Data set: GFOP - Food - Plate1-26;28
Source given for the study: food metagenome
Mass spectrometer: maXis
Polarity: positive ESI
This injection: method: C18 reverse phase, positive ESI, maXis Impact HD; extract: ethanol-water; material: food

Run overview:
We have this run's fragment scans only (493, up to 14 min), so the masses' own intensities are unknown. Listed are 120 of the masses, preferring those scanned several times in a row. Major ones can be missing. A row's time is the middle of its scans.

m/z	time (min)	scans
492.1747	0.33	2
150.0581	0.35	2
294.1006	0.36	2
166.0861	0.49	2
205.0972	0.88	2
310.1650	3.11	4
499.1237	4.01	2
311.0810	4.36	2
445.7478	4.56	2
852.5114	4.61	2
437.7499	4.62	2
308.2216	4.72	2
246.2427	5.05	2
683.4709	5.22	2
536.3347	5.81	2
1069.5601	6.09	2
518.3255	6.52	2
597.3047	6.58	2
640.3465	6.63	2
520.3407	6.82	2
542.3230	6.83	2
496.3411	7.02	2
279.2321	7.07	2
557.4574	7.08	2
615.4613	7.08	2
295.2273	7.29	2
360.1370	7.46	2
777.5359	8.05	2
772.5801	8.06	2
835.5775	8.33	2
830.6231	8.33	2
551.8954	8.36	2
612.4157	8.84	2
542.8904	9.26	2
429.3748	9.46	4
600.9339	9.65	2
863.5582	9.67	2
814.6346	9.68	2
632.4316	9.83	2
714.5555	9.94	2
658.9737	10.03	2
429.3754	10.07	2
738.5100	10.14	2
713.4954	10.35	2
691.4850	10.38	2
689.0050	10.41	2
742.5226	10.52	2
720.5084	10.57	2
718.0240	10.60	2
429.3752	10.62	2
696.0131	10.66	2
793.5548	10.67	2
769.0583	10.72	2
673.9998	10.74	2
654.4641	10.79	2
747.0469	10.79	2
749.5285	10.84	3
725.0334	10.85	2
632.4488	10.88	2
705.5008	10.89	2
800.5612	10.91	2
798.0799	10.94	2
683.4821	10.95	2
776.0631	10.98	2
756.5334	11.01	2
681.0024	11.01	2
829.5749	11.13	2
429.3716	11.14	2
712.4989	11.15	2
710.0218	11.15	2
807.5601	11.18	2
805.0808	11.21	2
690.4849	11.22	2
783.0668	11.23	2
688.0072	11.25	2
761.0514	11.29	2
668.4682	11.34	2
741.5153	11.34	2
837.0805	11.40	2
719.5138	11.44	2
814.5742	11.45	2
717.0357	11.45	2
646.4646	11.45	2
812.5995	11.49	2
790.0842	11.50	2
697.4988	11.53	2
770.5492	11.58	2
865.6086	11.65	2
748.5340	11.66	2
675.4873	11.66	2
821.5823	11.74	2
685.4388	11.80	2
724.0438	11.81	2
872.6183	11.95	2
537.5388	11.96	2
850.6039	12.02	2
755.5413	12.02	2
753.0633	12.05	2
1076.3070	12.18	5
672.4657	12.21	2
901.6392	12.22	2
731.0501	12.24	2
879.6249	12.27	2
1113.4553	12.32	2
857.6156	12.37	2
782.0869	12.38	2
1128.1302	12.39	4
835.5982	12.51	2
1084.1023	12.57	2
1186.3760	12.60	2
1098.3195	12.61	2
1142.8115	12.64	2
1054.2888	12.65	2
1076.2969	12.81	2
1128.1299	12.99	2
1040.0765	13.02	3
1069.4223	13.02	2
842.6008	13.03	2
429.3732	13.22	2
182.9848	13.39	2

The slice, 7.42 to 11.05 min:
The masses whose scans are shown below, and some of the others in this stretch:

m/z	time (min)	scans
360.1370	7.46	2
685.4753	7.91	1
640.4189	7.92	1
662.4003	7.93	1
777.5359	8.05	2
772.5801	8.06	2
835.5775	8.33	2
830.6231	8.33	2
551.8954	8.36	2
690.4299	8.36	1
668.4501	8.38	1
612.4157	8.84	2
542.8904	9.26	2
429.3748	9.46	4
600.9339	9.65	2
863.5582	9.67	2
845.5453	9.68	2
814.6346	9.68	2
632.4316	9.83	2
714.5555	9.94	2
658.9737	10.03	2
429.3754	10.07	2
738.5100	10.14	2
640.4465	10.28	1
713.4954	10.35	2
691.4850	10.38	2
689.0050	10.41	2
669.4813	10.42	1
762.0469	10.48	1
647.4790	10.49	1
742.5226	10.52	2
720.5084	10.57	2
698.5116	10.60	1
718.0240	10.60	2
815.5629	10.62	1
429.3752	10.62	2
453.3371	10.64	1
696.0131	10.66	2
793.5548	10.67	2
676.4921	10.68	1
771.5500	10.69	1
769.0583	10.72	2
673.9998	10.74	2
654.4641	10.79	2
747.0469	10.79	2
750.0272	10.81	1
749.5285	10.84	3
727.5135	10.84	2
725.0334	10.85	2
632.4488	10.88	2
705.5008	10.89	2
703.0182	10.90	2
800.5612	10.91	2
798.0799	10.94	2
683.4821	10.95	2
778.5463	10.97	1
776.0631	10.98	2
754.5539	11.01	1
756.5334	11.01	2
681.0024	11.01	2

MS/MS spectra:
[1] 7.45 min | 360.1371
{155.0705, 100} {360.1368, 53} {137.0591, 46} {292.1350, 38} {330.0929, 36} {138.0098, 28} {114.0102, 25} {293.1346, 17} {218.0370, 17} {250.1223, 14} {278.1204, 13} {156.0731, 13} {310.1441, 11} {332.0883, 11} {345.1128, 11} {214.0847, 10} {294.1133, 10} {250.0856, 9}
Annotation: Low-mass fragments fit 155.0705 C8H11O3+.

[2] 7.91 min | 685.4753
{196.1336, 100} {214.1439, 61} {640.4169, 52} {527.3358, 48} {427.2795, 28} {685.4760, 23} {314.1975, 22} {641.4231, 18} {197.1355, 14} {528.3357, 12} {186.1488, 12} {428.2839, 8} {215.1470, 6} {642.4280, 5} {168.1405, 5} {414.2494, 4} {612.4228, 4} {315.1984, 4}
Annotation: [M+NH4]+ of C35H61N3O9; a weak lead is Enniatin I, CCC(C)C1OC(=O)C(C(C)C)N(C)C(=O)C(C(C)C)OC(=O)C(C(C)C)N(C)C(=O)C(C(C)CC)OC(=O)C(C(C)C)N(C)C1=O or something close to it.
Assigned peaks: 186.1488: C10H20NO2+; 196.1336: C11H18NO2+; 214.1439: C11H20NO3+; 314.1975: C16H28NO5+; 414.2494: C21H36NO7+; 427.2795: C22H39N2O6+; 527.3358: C32H47O6+; 612.4228: C32H58N3O8+ loss of C3H7NO; 640.4169: C33H58N3O9+ loss of C2H7N; 685.4760: precursor

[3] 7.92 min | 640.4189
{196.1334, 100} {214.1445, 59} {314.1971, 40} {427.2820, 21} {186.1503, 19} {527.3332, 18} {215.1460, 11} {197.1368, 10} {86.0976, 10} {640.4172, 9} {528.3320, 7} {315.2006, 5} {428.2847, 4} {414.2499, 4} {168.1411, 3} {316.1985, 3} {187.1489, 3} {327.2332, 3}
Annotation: [M+H]+ of Enniatin B (C33H57N3O9); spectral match. C1(C(C)C)C(=O)OC(C(C)C)C(=O)N(C)C(C(C)C)C(=O)OC(C(C)C)C(=O)N(C)C(C(C)C)C(=O)OC(C(C)C)C(=O)N1C. Belongs to Organic acids and derivatives / Peptidomimetics.
Assigned peaks: 187.1489: C14H19+; 196.1334: C11H18NO2+; 214.1445: C11H20NO3+; 314.1971: C16H28NO5+; 414.2499: C21H36NO7+; 427.2820: C22H39N2O6+; 527.3332: C27H47N2O8+; 528.3320: C31H46NO6+; 640.4172: precursor

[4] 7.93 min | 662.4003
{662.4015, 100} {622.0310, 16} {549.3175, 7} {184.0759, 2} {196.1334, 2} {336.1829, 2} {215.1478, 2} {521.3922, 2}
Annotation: Appears at about the same time as scan 3, and the two masses fit one molecule, C33H57N3O9, as [M+H]+ there and [M+Na]+ here. So this ion is probably C33H57N3NaO9+.

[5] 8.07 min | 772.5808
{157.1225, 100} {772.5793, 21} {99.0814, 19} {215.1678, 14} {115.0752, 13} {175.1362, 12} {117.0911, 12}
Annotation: Low-mass fragments fit 157.1225 C9H17O2+, 117.0911 C6H13O2+.

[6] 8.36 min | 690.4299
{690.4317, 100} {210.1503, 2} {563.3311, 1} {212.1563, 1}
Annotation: Tentative composition C35H61N3NaO9+.

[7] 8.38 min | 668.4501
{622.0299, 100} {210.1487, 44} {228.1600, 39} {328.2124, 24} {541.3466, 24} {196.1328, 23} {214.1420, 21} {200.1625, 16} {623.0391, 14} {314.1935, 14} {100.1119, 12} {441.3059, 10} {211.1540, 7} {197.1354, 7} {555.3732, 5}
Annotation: Ion formula C35H62N3O9+; adduct and structure open. Likely class: Peptidomimetics.
Assigned peaks: 100.1119: C6H14N+; 196.1328: C11H18NO2+; 210.1487: C12H20NO2+; 228.1600: C12H22NO3+; 314.1935: C11H28N3O7+; 328.2124: C17H30NO5+; 441.3059: C21H45O9+; 541.3466: C28H49N2O8+

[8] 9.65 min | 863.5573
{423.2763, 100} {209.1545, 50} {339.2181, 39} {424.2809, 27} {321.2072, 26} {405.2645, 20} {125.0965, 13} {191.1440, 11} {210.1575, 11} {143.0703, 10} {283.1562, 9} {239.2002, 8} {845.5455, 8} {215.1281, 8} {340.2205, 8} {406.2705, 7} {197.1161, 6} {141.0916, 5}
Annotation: Low-mass fragments fit 143.0703 C7H11O3+, 141.0916 C8H13O2+, 125.0965 C8H13O+.

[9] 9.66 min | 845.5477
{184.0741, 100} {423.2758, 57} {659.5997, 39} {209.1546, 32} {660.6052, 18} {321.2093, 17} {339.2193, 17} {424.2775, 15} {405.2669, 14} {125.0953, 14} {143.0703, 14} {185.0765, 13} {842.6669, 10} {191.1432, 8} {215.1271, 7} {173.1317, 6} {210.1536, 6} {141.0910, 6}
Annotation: The ion at 423.2758 would be the monomer if this is a proton-bound dimer. Low-mass fragments fit 173.1317 C13H17+, 143.0703 C7H11O3+.

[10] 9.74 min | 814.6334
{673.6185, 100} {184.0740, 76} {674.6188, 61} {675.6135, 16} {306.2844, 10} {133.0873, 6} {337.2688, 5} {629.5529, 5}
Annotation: Ion formula C46H89NO8P+; adduct and structure open. Likely class: Glycerophospholipids.
Assigned peaks: 184.0740: C5H15NO4P+; 674.6188: C40H85NO4P+

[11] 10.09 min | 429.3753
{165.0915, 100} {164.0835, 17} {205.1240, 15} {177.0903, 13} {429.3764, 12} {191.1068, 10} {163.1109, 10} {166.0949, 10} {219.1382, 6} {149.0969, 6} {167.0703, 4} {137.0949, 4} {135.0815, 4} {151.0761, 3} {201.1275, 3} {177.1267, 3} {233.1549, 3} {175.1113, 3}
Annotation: Ion C29H49O2+, likely [M+H]+ of C29H48O2; structure open. Likely class: Prenol lipids.
Assigned peaks: 149.0969: C10H13O+; 163.1109: C11H15O+; 164.0835: C10H12O2+•; 165.0915: C10H13O2+; 177.0903: C11H13O2+; 191.1068: C12H15O2+; 219.1382: C14H19O2+; 429.3764: precursor

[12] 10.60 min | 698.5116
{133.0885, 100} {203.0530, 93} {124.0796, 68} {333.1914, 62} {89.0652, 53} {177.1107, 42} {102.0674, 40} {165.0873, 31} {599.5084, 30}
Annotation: Tentative composition C39H73NO7P+. This ion alone may not settle the call.

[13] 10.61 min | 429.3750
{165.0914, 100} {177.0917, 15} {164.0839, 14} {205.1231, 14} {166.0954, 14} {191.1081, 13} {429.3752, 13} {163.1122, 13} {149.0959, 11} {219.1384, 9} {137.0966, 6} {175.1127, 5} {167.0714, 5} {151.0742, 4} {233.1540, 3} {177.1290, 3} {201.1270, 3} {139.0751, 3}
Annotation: Ion C29H49O2+, likely [M+H]+ of C29H48O2; structure open. Likely class: Prenol lipids.
Assigned peaks: 137.0966: C9H13O+; 149.0959: C10H13O+; 163.1122: C11H15O+; 164.0839: C10H12O2+•; 165.0914: C10H13O2+; 175.1127: C12H15O+; 177.0917: C11H13O2+; 205.1231: C13H17O2+; 219.1384: C14H19O2+; 429.3752: precursor

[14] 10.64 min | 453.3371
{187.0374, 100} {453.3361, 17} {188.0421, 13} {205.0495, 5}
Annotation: Tentative composition C28H46NaO3+.
Candidates for C28H46O3 [M+Na]+, with the chance of each: 11% Cc1c(O)cc2c(c1C=O)OC(C)(CCCC(C)CCCC(C)CCCC(C)C)CC2; 10% Cc1cc(O)c(C=O)c2c1OC(C)(CCCC(C)CCCC(C)CCCC(C)C)CC2; 6% CC(=O)c1c(O)ccc2c1OC(C)(CCCC(C)CCCC(C)CCCC(C)C)CC2; 4% CC(=O)c1cc2c(cc1O)OC(C)(CCCC(C)CCCC(C)CCCC(C)C)CC2; 69% something else
Assigned peaks: 187.0374: C9H8NaO3+; 453.3361: precursor

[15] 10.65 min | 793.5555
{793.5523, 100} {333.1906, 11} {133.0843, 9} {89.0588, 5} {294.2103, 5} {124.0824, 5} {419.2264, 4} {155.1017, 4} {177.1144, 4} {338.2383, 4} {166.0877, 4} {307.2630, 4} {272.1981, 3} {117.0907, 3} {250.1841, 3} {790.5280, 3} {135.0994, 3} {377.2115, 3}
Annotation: Tentative composition C45H79NO8P+. What was isolated is the M+1 isotope of that ion.

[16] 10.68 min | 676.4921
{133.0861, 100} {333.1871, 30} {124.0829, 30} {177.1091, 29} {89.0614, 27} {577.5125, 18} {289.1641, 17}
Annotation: Tentative composition C36H71NO8P+. This spectrum alone may not be enough to confirm it.

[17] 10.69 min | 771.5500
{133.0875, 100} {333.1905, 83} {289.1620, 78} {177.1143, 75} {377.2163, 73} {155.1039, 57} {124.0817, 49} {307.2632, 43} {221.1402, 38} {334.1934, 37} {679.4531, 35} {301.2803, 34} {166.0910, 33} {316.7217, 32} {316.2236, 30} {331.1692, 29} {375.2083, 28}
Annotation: Tentative composition C43H80O9P+. This ion alone may not settle the call.

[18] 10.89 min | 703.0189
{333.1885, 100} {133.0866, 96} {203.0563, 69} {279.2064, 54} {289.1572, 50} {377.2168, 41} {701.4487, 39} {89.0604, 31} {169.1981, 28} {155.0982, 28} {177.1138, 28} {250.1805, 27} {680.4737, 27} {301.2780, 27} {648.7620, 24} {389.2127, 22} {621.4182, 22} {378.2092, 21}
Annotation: Low-mass fragments fit 133.0866 C6H13O3+, 89.0604 C4H9O2+. Commonly read as 133.0866 (polyethylene glycol unit), 89.0604 (polyethylene glycol unit), though other structures fit.

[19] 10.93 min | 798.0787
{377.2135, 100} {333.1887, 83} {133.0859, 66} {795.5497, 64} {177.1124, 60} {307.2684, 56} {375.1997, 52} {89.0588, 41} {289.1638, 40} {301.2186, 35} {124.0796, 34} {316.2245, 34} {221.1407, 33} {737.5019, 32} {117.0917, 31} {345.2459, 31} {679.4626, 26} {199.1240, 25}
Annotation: Low-mass fragments fit 117.0917 C6H13O2+, 89.0588 C4H9O2+. Commonly read as 89.0588 (polyethylene glycol unit), though other structures fit.

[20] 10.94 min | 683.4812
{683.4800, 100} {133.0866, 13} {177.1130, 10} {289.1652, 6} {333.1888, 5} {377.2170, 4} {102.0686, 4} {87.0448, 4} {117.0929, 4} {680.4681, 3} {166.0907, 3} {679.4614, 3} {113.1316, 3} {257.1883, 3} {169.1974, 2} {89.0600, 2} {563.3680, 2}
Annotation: Low-mass fragments fit 133.0866 C6H13O3+, 113.1316 C8H17+, 89.0600 C4H9O2+, 87.0448 C4H7O2+. Commonly read as 133.0866 (polyethylene glycol unit), 89.0600 (polyethylene glycol unit), though other structures fit.

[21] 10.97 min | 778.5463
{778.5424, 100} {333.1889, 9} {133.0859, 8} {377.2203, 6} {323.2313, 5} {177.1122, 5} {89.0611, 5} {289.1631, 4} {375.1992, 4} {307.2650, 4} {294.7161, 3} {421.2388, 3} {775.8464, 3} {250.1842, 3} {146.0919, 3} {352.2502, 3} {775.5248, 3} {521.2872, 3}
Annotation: Low-mass fragments fit 146.0919 C5H12N3O2+, 133.0859 C6H13O3+. Commonly read as 133.0859 (polyethylene glycol unit), though other structures fit.

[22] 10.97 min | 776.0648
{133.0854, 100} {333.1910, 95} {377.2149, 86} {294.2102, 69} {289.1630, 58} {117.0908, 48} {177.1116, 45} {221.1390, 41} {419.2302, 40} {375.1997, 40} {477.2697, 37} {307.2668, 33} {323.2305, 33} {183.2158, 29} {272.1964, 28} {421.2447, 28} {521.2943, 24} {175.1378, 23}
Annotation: Unassigned.

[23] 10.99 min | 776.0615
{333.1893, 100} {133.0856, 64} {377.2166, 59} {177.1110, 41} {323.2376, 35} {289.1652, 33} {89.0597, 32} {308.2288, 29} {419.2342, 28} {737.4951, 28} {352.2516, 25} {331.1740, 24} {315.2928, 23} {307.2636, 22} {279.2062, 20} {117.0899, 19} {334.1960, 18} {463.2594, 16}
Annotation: Low-mass fragments fit 89.0597 C4H9O2+. Commonly read as 89.0597 (polyethylene glycol unit), though other structures fit.

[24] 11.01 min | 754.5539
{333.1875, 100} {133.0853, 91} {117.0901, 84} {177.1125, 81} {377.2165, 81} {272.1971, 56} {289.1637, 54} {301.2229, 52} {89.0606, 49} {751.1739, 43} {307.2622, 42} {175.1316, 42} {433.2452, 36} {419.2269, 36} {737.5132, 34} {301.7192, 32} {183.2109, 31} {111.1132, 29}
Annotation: Low-mass fragments fit 89.0606 C4H9O2+. Commonly read as 89.0606 (polyethylene glycol unit), though other structures fit.

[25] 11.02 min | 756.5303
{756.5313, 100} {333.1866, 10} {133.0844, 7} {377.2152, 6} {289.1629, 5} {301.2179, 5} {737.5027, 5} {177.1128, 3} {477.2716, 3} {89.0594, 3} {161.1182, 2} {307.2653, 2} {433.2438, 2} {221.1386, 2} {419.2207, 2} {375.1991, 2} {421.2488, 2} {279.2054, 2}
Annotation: Low-mass fragments fit 89.0594 C4H9O2+. Commonly read as 89.0594 (polyethylene glycol unit), though other structures fit.

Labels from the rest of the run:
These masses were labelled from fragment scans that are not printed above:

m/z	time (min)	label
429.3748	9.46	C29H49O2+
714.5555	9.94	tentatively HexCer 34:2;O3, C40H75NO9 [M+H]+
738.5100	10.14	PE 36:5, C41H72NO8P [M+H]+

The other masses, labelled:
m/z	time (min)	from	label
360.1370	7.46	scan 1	unknown
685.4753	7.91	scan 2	tentatively Enniatin I or an isomer, C35H61N3O9 [M+NH4]+
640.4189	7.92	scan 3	putatively Enniatin B, C33H57N3O9 [M+H]+
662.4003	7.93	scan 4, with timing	probably [M+Na]+ of the molecule that gives 640.4189 (putatively Enniatin B)
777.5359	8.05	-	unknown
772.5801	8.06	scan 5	unknown
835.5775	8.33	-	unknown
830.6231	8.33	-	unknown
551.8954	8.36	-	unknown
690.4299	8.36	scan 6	tentatively C35H61N3NaO9+
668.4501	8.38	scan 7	C35H62N3O9+
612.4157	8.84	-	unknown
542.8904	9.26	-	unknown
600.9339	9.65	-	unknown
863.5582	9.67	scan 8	unknown
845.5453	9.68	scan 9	unknown
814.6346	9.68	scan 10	C46H89NO8P+
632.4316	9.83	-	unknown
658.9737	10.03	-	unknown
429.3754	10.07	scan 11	probably C29H48O2 [M+H]+
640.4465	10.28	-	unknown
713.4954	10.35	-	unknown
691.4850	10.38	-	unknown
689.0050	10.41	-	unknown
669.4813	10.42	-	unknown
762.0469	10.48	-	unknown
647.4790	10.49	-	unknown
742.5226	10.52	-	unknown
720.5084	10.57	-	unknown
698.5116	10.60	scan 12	tentatively C39H73NO7P+
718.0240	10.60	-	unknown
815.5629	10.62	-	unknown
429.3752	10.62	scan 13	probably C29H48O2 [M+H]+
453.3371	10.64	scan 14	tentatively C28H46NaO3+
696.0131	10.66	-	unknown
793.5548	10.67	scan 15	perhaps an isotope peak of C45H79NO8P+
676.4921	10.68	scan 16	tentatively C36H71NO8P+
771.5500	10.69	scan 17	tentatively C43H80O9P+
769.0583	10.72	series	probably a PEG-type polymer or detergent, one of a series 44.026 Da apart in neutral mass
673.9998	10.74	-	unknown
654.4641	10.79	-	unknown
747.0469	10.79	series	probably a PEG-type polymer or detergent, one of a series 44.026 Da apart in neutral mass
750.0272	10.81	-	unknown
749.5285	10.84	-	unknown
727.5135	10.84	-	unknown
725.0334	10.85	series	probably a PEG-type polymer or detergent, one of a series 44.026 Da apart in neutral mass
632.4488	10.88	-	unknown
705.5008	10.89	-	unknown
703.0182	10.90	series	probably a PEG-type polymer or detergent, one of a series 44.026 Da apart in neutral mass
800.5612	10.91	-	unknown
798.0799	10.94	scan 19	unknown
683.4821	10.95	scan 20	unknown
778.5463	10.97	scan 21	unknown
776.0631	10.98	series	probably a PEG-type polymer or detergent, one of a series 44.026 Da apart in neutral mass
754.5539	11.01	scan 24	unknown
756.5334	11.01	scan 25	unknown
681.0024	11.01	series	probably a PEG-type polymer or detergent, one of a series 44.026 Da apart in neutral mass

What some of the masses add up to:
- At 7.92 min, 2 masses probably come from one molecule, putatively Enniatin B (C33H57N3O9): 640.4189 [M+H]+ and 662.4003 [M+Na]+.